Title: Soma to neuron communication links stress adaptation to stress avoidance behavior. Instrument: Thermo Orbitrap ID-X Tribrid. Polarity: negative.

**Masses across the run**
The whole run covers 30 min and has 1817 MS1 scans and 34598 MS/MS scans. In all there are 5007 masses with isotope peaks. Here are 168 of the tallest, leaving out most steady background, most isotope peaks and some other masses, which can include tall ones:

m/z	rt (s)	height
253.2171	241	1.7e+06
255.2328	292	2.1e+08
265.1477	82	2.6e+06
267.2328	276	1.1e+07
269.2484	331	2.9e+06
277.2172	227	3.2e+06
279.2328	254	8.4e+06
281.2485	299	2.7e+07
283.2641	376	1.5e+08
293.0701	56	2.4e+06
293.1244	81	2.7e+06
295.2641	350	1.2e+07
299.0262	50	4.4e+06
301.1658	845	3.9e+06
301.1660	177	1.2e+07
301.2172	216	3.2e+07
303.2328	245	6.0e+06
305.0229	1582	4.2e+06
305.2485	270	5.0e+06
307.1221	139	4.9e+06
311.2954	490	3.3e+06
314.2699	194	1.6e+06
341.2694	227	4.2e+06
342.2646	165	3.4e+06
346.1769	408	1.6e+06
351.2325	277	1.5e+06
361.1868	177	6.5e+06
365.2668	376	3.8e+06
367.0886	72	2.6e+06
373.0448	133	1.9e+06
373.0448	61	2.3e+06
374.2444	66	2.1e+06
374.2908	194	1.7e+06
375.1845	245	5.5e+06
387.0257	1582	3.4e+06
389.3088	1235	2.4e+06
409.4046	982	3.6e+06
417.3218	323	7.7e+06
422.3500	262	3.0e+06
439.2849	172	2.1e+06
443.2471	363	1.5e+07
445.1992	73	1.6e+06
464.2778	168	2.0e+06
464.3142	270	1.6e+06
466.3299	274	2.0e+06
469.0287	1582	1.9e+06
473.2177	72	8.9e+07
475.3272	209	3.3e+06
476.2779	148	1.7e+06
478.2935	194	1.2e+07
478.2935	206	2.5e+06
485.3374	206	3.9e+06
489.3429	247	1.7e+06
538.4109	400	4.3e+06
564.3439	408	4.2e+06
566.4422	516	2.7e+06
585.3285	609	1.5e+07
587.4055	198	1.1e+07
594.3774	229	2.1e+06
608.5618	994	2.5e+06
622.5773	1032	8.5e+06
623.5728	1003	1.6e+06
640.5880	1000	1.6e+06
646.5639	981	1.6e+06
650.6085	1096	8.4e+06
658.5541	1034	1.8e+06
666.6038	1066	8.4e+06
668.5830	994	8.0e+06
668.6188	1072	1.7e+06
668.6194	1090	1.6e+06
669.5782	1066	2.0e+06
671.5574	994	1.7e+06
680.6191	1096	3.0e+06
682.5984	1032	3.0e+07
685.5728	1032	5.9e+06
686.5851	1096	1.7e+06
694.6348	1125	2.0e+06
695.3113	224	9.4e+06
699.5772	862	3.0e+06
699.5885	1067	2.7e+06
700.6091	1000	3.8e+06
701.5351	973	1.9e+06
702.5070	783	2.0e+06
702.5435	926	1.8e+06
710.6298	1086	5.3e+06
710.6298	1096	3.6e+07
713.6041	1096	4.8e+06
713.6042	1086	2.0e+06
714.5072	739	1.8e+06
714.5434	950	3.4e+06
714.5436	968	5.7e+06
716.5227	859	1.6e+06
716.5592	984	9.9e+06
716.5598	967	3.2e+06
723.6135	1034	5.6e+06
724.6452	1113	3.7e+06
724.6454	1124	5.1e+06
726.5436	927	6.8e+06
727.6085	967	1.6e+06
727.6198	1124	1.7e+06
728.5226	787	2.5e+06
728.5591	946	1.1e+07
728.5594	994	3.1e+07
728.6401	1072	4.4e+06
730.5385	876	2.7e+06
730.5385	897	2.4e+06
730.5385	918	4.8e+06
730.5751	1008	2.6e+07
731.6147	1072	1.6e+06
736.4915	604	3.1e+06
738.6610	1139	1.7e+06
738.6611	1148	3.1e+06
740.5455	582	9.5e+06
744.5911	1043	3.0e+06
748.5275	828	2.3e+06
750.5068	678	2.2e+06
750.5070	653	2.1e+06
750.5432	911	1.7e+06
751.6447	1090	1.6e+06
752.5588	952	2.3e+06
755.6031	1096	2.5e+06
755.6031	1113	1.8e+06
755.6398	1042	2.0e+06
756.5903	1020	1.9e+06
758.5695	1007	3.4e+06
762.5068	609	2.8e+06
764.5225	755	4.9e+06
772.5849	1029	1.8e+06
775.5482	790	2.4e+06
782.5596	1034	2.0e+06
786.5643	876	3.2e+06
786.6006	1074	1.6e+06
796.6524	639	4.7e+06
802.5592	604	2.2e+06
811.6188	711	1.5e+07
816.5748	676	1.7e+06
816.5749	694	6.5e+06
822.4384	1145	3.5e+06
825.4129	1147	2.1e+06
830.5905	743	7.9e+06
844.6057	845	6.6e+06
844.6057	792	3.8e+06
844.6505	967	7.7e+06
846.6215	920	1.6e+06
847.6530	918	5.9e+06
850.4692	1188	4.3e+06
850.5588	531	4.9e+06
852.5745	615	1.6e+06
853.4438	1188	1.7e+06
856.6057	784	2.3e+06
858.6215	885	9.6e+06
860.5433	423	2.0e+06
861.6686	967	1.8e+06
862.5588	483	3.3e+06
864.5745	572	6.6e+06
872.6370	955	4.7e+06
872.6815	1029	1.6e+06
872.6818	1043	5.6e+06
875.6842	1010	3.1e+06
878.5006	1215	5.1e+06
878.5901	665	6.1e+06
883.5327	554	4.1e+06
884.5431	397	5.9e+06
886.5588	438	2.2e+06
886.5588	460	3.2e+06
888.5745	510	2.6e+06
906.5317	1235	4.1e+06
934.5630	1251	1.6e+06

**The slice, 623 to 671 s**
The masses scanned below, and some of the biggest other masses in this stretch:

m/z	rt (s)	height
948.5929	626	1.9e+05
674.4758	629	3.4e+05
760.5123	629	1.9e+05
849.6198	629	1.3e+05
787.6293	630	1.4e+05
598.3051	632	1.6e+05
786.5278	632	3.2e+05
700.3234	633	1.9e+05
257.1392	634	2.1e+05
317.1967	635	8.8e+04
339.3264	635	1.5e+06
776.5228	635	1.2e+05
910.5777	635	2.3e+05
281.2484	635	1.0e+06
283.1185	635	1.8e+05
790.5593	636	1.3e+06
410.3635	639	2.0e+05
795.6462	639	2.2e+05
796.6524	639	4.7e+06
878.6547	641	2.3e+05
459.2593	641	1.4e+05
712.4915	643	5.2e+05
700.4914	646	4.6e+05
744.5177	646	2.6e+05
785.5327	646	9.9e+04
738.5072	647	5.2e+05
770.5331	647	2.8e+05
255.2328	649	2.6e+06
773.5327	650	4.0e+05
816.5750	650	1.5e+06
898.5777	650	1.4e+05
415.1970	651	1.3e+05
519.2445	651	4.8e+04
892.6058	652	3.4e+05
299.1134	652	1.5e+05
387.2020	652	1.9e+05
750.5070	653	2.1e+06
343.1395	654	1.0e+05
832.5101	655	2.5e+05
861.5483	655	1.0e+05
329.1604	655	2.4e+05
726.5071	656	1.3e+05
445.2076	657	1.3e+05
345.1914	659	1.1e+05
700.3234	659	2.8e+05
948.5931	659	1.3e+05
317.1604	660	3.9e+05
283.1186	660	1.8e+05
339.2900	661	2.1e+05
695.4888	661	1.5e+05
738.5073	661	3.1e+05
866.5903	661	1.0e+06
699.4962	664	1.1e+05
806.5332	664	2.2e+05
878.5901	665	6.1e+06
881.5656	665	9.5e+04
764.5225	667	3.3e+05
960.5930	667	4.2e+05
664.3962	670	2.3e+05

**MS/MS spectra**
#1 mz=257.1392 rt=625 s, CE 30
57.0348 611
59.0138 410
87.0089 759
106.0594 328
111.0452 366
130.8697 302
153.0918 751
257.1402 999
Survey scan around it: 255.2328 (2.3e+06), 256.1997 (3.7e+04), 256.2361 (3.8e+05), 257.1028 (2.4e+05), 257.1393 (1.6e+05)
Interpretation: Ion formula C13H21O5-; adduct and structure open.
Fragment ions:
- 57.0348 = C3H5O-
- 59.0138 = C2H3O2- loss of C11H18O3
- 87.0089 = C3H3O3- loss of C10H18O2
- 111.0452 = C6H7O2- loss of C7H14O3
- 153.0918 = C9H13O2- loss of C4H8O3
- 257.1402 = precursor

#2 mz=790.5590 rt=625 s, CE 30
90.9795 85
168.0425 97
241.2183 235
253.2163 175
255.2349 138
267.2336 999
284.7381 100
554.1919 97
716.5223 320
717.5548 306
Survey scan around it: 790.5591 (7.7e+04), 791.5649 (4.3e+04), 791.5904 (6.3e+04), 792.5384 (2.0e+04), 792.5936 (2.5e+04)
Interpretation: PC 15:0_17:1, C40H78NO8P, [M+CH3COO]-; phosphatidylcholine by its class-specific fragments. Double-bond positions are not determined.
Fragment ions:
- 168.0425 = C4H11NO4P-
- 241.2183 = C15H29O2-
- 253.2163 = C16H29O2-
- 267.2336 = C17H31O2-
- 716.5223 = C39H75NO8P- loss of C3H6O2

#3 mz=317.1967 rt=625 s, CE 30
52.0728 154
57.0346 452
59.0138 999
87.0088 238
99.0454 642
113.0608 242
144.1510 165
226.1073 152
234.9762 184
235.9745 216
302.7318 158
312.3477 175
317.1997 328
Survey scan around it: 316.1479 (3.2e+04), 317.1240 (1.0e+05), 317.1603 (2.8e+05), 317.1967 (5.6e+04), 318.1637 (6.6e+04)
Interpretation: Ion formula C16H29O6-; adduct and structure open.
Fragment ions:
- 57.0346 = C3H5O-
- 59.0138 = C2H3O2-
- 87.0088 = C3H3O3-
- 99.0454 = C5H7O2-
- 113.0608 = C6H9O2-
- 317.1997 = precursor

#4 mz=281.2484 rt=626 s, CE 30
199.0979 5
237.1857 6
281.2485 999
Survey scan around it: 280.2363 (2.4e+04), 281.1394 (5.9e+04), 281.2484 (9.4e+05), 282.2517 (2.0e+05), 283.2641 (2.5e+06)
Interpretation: Ion formula C18H33O2-; adduct and structure open. A better scan would help confirm this.
Fragment ions:
- 237.1857 = C15H25O2- loss of C3H8
- 281.2485 = precursor

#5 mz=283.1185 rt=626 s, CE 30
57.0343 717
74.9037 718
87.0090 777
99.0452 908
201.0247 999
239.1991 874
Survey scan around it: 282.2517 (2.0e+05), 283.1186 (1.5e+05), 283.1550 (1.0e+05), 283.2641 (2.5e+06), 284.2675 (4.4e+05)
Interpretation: Best ion formula, uncertain: C14H19O6-. A better scan would help confirm this. The spectrum may be mixed.

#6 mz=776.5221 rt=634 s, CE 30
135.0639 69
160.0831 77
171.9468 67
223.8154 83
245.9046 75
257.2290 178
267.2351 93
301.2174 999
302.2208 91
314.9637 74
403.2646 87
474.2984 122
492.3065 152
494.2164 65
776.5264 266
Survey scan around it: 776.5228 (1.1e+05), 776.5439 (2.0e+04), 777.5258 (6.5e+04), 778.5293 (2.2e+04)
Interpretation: Best ion formula, uncertain: C44H75NO8P-.
Fragment ions:
- 301.2174 = C20H29O2-
- 403.2646 = C28H35O2-
- 474.2984 = C24H45NO6P-
- 776.5264 = precursor

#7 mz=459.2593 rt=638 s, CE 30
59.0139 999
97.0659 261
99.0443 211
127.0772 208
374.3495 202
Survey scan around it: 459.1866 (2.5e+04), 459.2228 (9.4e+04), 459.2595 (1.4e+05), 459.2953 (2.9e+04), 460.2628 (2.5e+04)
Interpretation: Ion formula C23H39O9-; adduct and structure open.
Fragment ions:
- 59.0139 = C2H3O2-
- 97.0659 = C6H9O-
- 99.0443 = C5H7O2-
- 127.0772 = C7H11O2-

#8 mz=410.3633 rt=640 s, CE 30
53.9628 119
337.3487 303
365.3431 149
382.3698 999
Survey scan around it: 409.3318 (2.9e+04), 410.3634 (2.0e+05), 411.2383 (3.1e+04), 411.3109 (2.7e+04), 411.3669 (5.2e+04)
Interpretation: Ion formula C25H48NO3-; adduct and structure open.
Fragment ions:
- 365.3431 = C24H45O2- loss of CH3NO
- 382.3698 = C24H48NO2- loss of CO

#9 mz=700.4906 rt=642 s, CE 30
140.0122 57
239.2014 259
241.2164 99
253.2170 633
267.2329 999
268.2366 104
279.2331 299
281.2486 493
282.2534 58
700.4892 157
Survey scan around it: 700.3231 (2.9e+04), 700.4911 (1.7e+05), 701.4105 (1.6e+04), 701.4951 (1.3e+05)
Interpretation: Fragments are those of a phosphatidylethanolamine. Mass fits PE 33:2, C38H72NO8P, as [M-H]-.
Fragment ions:
- 140.0122 = C2H7NO4P-
- 239.2014 = C15H27O2-
- 241.2164 = C15H29O2-
- 253.2170 = C16H29O2-
- 267.2329 = C17H31O2-
- 279.2331 = C18H31O2-
- 281.2486 = C18H33O2-
- 700.4892 = precursor

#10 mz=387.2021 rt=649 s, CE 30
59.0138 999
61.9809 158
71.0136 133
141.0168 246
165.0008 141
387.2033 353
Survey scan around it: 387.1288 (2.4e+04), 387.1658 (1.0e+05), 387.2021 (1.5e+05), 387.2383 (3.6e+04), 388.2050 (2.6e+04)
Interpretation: Best ion formula, uncertain: C19H31O8-. The spectrum may be mixed.
Fragment ions:
- 59.0138 = C2H3O2-
- 71.0136 = C3H3O2-
- 387.2033 = precursor

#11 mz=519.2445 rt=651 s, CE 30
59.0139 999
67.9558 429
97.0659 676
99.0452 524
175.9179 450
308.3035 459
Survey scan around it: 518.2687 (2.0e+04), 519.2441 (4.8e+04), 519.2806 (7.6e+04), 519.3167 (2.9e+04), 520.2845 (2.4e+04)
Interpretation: Best ion formula, uncertain: C24H39O12-. This ion alone may not settle the call. The spectrum may be mixed.
Fragment ions:
- 59.0139 = C2H3O2-
- 97.0659 = C6H9O-
- 99.0452 = C5H7O2-

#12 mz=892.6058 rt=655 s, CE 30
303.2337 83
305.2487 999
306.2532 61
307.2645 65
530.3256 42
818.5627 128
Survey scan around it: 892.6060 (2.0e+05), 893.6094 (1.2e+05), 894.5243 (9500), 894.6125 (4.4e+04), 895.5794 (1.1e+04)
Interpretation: Likely formula C48H84NO8P ([M+CH3COO]-, ion C50H87NO10P-). Class: Glycerophospholipids.
Fragment ions:
- 303.2337 = C20H31O2-
- 305.2487 = C20H33O2-
- 307.2645 = C20H35O2-
- 530.3256 = C27H49NO7P-

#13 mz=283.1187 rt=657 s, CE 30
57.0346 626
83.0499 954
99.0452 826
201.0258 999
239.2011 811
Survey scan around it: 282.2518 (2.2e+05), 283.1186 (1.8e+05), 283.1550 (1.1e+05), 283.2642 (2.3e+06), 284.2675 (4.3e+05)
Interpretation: Ion formula C14H19O6-; adduct and structure open. A better scan would help confirm this. The spectrum may be mixed.
Fragment ions:
- 57.0346 = C3H5O-
- 83.0499 = C5H7O-
- 99.0452 = C5H7O2- loss of C9H12O4

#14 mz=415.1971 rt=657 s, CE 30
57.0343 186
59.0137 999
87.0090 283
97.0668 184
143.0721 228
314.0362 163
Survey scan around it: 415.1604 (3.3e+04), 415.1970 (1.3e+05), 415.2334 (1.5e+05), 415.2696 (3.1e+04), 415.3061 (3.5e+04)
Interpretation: Best ion formula, uncertain: C20H31O9-. The spectrum may be mixed.
Fragment ions:
- 57.0343 = C3H5O-
- 59.0137 = C2H3O2-
- 87.0090 = C3H3O3-
- 97.0668 = C6H9O-
- 143.0721 = C7H11O3-

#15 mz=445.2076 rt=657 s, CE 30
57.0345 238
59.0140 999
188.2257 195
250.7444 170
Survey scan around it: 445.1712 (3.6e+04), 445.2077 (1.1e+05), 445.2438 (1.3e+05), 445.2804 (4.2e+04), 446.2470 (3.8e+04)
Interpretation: Best ion formula, uncertain: C21H33O10-. A better scan would help confirm this. The spectrum may be mixed.
Fragment ions:
- 57.0345 = C3H5O-
- 59.0140 = C2H3O2-

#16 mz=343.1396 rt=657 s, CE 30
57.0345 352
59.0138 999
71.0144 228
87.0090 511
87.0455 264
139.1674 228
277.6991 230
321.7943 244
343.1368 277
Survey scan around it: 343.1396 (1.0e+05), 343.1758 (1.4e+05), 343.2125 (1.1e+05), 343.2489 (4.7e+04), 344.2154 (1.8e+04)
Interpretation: Best ion formula, uncertain: C16H23O8-. The spectrum may be mixed.
Fragment ions:
- 57.0345 = C3H5O-
- 59.0138 = C2H3O2-
- 71.0144 = C3H3O2-
- 87.0090 = C3H3O3-
- 87.0455 = C4H7O2-
- 343.1368 = precursor

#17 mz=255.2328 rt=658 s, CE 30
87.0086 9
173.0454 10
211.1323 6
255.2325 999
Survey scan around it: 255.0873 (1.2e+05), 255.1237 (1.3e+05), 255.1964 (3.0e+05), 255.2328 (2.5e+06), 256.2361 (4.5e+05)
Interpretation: Best ion formula, uncertain: C16H31O2-. A better scan would help confirm this.

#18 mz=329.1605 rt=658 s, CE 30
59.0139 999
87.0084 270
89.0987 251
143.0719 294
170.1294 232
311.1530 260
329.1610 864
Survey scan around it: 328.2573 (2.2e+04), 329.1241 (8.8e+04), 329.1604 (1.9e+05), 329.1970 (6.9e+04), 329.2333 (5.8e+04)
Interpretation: Ion formula C16H25O7-; adduct and structure open. A better scan would help confirm this. The spectrum may be mixed.
Fragment ions:
- 59.0139 = C2H3O2-
- 87.0084 = C3H3O3-
- 143.0719 = C7H11O3- loss of C9H14O4
- 329.1610 = precursor

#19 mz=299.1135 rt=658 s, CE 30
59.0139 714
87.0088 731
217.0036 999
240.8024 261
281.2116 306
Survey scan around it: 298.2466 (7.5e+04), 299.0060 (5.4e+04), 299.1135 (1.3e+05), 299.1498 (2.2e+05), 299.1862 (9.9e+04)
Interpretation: Best ion formula, uncertain: C14H19O7-. A better scan would help confirm this. The spectrum may be mixed.

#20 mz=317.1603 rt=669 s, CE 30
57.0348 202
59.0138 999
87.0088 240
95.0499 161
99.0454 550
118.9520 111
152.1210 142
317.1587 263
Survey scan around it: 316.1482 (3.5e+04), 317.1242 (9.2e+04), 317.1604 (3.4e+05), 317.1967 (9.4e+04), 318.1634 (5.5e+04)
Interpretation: Ion formula C15H25O7-; adduct and structure open.
Fragment ions:
- 57.0348 = C3H5O-
- 59.0138 = C2H3O2-
- 87.0088 = C3H3O3-
- 95.0499 = C6H7O-
- 99.0454 = C5H7O2-
- 317.1587 = precursor

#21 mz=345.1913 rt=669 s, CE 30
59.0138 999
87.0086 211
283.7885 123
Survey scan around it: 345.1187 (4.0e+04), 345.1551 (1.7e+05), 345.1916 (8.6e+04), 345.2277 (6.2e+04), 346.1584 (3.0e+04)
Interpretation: Ion formula C17H29O7-; adduct and structure open.
Fragment ions:
- 59.0138 = C2H3O2-
- 87.0086 = C3H3O3-

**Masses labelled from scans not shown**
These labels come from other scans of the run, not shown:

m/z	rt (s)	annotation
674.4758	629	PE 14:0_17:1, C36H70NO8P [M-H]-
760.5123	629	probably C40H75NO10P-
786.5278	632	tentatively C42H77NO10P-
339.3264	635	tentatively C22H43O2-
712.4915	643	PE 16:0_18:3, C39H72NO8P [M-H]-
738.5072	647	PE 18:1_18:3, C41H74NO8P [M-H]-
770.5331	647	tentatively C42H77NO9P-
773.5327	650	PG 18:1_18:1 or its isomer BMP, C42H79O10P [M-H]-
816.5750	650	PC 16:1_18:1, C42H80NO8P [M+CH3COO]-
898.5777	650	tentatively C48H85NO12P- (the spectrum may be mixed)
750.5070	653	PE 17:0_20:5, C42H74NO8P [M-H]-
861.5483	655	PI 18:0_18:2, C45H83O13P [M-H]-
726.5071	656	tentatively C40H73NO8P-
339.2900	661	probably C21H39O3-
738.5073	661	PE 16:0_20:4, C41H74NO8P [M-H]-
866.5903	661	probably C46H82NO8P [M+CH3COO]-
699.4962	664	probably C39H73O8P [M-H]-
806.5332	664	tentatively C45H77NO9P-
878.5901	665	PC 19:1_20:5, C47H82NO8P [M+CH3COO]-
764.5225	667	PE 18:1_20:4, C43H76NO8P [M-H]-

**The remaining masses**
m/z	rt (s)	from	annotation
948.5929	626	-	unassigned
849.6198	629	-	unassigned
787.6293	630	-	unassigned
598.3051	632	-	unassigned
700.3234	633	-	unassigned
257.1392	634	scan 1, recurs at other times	C13H21O5- (perhaps background, or a peak's tail)
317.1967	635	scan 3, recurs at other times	C16H29O6- (perhaps background, or a peak's tail)
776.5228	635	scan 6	tentatively C44H75NO8P-
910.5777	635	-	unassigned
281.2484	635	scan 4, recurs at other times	probably C18H33O2- (perhaps background, or a peak's tail)
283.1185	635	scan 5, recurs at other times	tentatively C14H19O6- (the spectrum may be mixed) (perhaps background, or a peak's tail)
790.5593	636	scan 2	PC 15:0_17:1, C40H78NO8P [M+CH3COO]-
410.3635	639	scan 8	C25H48NO3-
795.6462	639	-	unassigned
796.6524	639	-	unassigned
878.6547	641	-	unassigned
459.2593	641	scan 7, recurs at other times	C23H39O9- (perhaps background, or a peak's tail)
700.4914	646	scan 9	PE 33:2, C38H72NO8P [M-H]-
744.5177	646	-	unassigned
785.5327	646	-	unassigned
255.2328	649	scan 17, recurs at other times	tentatively C16H31O2- (perhaps background, or a peak's tail)
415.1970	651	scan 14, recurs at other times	tentatively C20H31O9- (the spectrum may be mixed) (perhaps background, or a peak's tail)
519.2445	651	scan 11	tentatively C24H39O12- (the spectrum may be mixed)
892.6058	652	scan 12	probably C48H84NO8P [M+CH3COO]-
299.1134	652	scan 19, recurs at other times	tentatively C14H19O7- (the spectrum may be mixed) (perhaps background, or a peak's tail)
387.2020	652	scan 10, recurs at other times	tentatively C19H31O8- (the spectrum may be mixed) (perhaps background, or a peak's tail)
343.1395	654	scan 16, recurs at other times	tentatively C16H23O8- (the spectrum may be mixed) (perhaps background, or a peak's tail)
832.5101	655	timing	probably [M-H+CH3COONa]- of the molecule that gives 750.5070 (PE 17:0_20:5)
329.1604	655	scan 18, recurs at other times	probably C16H25O7- (the spectrum may be mixed) (perhaps background, or a peak's tail)
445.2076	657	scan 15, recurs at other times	tentatively C21H33O10- (the spectrum may be mixed) (perhaps background, or a peak's tail)
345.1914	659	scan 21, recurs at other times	C17H29O7- (perhaps background, or a peak's tail)
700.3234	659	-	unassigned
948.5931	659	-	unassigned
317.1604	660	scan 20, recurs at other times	C15H25O7- (perhaps background, or a peak's tail)
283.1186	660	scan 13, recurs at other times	probably C14H19O6- (the spectrum may be mixed) (perhaps background, or a peak's tail)
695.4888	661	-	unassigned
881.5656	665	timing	probably [M+NO3]- of the molecule that gives 878.5901 (PC 19:1_20:5)
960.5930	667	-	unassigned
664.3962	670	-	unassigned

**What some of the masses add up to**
- At 653 s, 2 masses probably come from one molecule, PE 17:0_20:5 (C42H74NO8P): 750.5070 [M-H]- and 832.5101 [M-H+CH3COONa]-.
- At 665 s, 2 masses probably come from one molecule, PC 19:1_20:5 (C47H82NO8P): 878.5901 [M+CH3COO]- and 881.5656 [M+NO3]-.